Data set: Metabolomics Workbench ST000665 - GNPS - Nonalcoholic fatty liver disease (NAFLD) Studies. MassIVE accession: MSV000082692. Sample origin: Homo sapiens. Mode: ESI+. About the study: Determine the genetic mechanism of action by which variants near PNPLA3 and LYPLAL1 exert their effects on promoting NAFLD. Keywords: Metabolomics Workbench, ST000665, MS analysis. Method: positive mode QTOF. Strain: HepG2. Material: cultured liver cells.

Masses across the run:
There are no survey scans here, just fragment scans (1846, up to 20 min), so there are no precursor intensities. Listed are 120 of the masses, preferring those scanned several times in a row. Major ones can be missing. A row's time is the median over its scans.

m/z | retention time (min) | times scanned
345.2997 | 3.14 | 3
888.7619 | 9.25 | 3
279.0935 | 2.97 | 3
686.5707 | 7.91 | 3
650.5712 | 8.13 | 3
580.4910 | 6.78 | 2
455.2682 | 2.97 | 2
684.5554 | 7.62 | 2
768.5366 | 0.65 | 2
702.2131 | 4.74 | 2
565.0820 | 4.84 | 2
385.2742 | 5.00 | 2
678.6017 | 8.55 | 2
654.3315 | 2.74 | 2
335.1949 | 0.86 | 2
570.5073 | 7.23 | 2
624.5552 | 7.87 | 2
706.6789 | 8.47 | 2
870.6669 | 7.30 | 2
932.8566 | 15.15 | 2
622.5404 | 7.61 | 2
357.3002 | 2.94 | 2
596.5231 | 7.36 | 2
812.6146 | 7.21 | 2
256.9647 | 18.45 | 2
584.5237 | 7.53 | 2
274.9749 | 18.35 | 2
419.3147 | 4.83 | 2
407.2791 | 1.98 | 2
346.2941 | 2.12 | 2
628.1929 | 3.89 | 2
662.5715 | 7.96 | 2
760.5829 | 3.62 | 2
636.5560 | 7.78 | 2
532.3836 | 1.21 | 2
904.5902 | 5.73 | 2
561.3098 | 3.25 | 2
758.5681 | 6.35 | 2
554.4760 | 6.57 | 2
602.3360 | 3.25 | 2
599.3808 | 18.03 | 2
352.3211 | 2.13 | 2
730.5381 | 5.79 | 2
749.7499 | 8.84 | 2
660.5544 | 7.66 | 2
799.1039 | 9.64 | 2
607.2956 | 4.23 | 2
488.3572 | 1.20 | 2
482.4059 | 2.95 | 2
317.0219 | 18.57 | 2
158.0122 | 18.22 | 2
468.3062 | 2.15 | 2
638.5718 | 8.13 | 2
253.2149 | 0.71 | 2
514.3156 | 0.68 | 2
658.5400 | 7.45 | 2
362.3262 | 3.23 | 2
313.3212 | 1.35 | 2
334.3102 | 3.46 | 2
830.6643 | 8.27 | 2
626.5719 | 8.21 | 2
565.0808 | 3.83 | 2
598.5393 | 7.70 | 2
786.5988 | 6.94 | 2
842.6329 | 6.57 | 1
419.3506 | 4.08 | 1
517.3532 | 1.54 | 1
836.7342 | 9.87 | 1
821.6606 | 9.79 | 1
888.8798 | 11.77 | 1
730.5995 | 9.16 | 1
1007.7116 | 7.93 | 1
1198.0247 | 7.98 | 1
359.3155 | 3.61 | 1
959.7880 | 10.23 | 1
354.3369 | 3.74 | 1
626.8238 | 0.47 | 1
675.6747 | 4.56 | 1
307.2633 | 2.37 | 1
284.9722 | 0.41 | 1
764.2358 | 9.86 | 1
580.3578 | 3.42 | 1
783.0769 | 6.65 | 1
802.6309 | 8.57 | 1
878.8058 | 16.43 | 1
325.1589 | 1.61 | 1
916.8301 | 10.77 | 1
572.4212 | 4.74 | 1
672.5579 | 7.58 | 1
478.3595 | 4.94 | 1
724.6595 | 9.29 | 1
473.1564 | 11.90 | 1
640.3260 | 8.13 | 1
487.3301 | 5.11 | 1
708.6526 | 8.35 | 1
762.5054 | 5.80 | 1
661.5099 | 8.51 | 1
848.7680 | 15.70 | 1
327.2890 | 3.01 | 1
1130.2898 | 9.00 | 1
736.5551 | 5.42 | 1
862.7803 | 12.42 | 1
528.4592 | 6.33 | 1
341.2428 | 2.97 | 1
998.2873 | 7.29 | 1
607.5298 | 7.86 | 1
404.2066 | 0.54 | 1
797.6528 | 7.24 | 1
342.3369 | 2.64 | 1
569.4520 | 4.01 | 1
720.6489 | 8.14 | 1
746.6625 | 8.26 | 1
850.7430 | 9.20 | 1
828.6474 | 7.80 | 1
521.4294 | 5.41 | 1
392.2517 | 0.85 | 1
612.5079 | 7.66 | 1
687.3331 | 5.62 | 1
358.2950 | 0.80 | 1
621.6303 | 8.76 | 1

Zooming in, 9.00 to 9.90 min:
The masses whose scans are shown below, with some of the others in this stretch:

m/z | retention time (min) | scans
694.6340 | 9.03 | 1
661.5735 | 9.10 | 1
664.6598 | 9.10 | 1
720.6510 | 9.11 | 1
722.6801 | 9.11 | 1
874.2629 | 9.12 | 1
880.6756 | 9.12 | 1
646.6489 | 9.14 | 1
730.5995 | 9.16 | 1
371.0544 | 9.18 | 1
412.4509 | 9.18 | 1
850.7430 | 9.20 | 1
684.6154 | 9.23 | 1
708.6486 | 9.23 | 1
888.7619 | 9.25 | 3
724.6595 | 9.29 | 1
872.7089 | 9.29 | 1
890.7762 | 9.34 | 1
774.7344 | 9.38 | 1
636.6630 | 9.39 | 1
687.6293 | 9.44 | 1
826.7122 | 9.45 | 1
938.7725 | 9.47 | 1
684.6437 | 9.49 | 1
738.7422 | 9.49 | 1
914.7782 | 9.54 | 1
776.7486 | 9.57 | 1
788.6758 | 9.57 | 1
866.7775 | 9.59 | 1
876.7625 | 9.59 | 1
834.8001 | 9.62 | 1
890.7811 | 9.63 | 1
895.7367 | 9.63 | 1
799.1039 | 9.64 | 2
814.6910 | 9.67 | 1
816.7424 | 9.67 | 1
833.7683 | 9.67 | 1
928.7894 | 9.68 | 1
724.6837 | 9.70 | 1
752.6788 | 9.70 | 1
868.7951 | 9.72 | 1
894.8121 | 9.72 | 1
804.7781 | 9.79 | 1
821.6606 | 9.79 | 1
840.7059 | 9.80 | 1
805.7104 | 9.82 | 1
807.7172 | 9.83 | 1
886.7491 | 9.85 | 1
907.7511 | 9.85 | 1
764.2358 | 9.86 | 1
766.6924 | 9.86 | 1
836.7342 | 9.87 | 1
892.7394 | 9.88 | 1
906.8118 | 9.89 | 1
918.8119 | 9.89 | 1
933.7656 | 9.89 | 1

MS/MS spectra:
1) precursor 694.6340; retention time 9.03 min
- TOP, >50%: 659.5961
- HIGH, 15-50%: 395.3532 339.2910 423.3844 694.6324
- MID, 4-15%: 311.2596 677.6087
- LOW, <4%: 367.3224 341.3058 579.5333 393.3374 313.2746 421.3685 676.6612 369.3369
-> Level 3: DG 40:2 | C43H80O5 | [M+NH4]+.

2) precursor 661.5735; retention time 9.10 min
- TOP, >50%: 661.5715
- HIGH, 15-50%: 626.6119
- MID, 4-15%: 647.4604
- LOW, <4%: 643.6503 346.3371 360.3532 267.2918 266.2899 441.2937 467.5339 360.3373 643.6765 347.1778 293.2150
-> Likely inorganic or metal-containing ion.

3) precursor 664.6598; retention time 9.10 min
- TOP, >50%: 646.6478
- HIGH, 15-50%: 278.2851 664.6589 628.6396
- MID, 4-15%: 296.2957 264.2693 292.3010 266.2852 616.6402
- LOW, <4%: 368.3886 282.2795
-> Fragment formulas: 646.6478 C43H84NO2+, 628.6396 C43H82NO+, 296.2957 C19H38NO+, 292.3010 C20H38N+, 278.2851 C19H36N+, 264.2693 C18H34N+. The ion is C43H86NO3+.

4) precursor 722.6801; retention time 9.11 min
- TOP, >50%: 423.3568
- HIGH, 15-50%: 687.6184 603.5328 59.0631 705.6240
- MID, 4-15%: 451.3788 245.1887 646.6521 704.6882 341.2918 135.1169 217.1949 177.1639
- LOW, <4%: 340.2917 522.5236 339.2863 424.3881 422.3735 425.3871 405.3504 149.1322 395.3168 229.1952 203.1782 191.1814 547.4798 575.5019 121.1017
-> Ion formula probably C49H88NO2+. Some main peaks are unassigned, so the spectrum may be mixed.

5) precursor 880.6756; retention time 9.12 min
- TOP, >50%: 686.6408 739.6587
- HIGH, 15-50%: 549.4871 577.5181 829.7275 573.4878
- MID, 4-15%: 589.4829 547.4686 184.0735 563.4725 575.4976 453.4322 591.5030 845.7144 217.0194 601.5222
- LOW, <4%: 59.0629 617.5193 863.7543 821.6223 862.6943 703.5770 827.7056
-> Level 4: C51H95NO8P+.

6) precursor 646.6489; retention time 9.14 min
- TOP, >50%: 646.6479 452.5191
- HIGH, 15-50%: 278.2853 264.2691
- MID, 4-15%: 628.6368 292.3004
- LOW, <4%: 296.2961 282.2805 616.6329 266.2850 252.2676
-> Fragments: 452.5191 C31H66N+, 278.2853 C19H36N+. The ion is C43H84NO2+. Likely class: Sphingolipids.

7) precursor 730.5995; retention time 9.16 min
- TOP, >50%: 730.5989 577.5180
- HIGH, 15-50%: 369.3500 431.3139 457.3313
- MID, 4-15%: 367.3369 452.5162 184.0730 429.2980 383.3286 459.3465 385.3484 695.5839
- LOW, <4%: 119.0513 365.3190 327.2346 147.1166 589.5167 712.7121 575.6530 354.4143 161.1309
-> Ranked ion formulas (unconfirmed): C45H80NO6+ 0.30.

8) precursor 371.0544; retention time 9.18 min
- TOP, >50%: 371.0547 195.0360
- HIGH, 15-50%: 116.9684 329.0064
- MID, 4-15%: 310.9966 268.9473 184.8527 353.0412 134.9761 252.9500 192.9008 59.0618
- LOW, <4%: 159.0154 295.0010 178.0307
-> Likely metal adduct ion.

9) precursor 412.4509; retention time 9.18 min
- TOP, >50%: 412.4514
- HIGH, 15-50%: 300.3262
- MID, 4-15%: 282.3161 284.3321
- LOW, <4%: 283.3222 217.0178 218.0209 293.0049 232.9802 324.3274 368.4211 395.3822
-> Ion C27H58NO+, likely [M]+ of C27H58NO; structure open. Likely class: Organonitrogen compounds.

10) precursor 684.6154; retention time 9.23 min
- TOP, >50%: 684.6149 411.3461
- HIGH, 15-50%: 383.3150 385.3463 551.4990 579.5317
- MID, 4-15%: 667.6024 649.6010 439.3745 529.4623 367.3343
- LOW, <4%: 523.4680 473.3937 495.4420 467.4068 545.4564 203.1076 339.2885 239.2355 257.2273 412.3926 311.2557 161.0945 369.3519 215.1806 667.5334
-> Ion formula probably C41H82NO6+. A better scan would help confirm this.

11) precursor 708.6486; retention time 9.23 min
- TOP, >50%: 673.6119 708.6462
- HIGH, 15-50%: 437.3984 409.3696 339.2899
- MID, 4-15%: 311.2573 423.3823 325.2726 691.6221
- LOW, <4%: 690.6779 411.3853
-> Fragment formulas: 673.6119 C44H81O4+, 437.3984 C28H53O3+, 409.3696 C26H49O3+, 339.2899 C21H39O3+. Ion formula probably C44H86NO5+.

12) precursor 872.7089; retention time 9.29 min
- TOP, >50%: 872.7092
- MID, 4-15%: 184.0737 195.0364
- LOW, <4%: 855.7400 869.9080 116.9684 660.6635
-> Lipid: PC 42:1 (C50H98NO8P, [M+H]+).

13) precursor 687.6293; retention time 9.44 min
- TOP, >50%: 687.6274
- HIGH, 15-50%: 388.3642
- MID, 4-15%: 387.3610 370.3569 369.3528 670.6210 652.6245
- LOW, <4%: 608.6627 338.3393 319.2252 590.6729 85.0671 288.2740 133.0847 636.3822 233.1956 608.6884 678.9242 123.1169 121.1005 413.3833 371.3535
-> Peaks explained: 387.3610 C27H47O+, 369.3528 C27H45+, 319.2252 C20H31O3+. Ion formula probably C45H83O4+.

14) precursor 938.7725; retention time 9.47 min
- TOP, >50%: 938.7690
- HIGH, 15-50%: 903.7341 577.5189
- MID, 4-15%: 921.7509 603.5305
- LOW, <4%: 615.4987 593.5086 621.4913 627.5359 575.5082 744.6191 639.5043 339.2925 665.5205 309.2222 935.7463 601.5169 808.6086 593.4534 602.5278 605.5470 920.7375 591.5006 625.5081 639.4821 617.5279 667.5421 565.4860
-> Precursor loses NH3 to 921.7509, H2O + NH3 to 903.7341.

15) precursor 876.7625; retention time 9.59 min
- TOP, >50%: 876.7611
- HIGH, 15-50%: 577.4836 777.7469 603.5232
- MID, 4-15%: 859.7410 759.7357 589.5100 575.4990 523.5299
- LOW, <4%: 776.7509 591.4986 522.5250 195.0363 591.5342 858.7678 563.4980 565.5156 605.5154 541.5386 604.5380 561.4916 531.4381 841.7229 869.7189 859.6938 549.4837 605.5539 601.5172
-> Ion formula probably C54H102NO7+. Likely class: Glycerolipids. A better scan would help confirm this.

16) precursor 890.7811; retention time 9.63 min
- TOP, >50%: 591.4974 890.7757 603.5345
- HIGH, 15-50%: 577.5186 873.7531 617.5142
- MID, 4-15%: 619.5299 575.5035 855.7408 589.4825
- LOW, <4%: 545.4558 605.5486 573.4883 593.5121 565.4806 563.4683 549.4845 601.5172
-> Peaks explained: 873.7531 C55H101O7+, 603.5345 C39H71O4+, 591.4974 C37H67O5+, 577.5186 C37H69O4+. Ion formula probably C55H104NO7+.

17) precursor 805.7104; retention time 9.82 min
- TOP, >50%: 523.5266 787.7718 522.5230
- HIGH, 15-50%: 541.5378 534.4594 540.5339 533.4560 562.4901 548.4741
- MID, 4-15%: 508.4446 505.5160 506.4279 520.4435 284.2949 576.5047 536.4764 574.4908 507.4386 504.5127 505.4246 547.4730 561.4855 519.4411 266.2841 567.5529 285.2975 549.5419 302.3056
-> Ion formula probably C50H94NO6+. What was isolated is the M+1 isotope of that ion.

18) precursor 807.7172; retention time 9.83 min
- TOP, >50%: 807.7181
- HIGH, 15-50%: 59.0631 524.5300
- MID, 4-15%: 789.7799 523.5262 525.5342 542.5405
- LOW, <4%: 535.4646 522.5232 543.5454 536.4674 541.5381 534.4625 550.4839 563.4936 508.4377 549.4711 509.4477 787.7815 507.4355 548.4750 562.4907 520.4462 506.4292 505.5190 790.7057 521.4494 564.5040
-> The ion is C49H95N2O6+. This ion alone may not settle the call.

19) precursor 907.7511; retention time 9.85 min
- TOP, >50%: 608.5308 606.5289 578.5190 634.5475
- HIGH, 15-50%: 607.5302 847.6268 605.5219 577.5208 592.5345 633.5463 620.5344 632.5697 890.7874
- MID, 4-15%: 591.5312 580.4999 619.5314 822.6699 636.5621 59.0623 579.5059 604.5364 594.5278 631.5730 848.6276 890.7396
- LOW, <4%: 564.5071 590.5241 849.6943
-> Ion formula probably C57H99N2O6+. This ion alone may not settle the call.

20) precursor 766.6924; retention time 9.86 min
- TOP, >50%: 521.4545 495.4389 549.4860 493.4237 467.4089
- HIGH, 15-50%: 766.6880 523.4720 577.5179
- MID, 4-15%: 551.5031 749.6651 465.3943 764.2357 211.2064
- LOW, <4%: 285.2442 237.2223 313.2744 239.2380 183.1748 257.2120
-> Lipid: TG 44:1 (C47H88O6, [M+NH4]+).

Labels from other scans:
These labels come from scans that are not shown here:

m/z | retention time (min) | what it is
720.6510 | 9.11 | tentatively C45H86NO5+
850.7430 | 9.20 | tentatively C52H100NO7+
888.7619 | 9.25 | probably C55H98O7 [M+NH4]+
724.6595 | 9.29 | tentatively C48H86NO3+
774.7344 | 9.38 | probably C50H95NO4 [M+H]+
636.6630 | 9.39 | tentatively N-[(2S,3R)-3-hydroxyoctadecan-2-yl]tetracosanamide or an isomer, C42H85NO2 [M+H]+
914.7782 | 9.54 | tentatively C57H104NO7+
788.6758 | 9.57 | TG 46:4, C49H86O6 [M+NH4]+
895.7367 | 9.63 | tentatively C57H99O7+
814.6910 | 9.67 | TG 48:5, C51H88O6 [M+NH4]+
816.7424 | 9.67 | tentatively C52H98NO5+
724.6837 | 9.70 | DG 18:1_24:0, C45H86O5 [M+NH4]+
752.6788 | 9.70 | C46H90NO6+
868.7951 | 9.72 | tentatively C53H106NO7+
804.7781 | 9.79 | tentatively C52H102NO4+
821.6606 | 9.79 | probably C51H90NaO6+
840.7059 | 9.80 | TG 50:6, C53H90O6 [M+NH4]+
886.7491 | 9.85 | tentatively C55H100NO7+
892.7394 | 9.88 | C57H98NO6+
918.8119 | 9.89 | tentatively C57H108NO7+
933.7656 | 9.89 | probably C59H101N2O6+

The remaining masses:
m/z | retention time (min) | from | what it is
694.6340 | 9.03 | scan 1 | DG 40:2, C43H80O5 [M+NH4]+
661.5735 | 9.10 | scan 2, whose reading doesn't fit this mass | no label
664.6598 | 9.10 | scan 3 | C43H86NO3+
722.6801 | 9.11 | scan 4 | tentatively C49H88NO2+ (the spectrum may be mixed)
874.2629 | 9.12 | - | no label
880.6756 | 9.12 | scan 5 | C51H95NO8P+
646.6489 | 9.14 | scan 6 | C43H84NO2+
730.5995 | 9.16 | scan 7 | no label
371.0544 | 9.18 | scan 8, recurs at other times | probably a metal adduct ion (perhaps background, or a peak's tail)
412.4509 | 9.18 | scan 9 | probably C27H58NO [M]+
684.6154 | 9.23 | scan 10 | tentatively C41H82NO6+
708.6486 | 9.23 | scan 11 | tentatively C44H86NO5+
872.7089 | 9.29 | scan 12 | PC 42:1, C50H98NO8P [M+H]+
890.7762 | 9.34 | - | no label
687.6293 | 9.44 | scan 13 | tentatively C45H83O4+
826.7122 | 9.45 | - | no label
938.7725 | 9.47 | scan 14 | no label
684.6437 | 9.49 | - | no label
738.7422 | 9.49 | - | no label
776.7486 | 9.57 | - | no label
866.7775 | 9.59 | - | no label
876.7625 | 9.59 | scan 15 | tentatively C54H102NO7+
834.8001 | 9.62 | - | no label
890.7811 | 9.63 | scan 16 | tentatively C55H104NO7+
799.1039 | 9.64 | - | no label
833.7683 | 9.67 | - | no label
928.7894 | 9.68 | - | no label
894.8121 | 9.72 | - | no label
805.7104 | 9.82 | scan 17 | perhaps an isotope peak of C50H94NO6+
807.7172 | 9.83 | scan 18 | probably C49H95N2O6+
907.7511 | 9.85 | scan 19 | tentatively C57H99N2O6+
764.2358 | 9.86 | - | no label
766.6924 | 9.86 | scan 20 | TG 44:1, C47H88O6 [M+NH4]+
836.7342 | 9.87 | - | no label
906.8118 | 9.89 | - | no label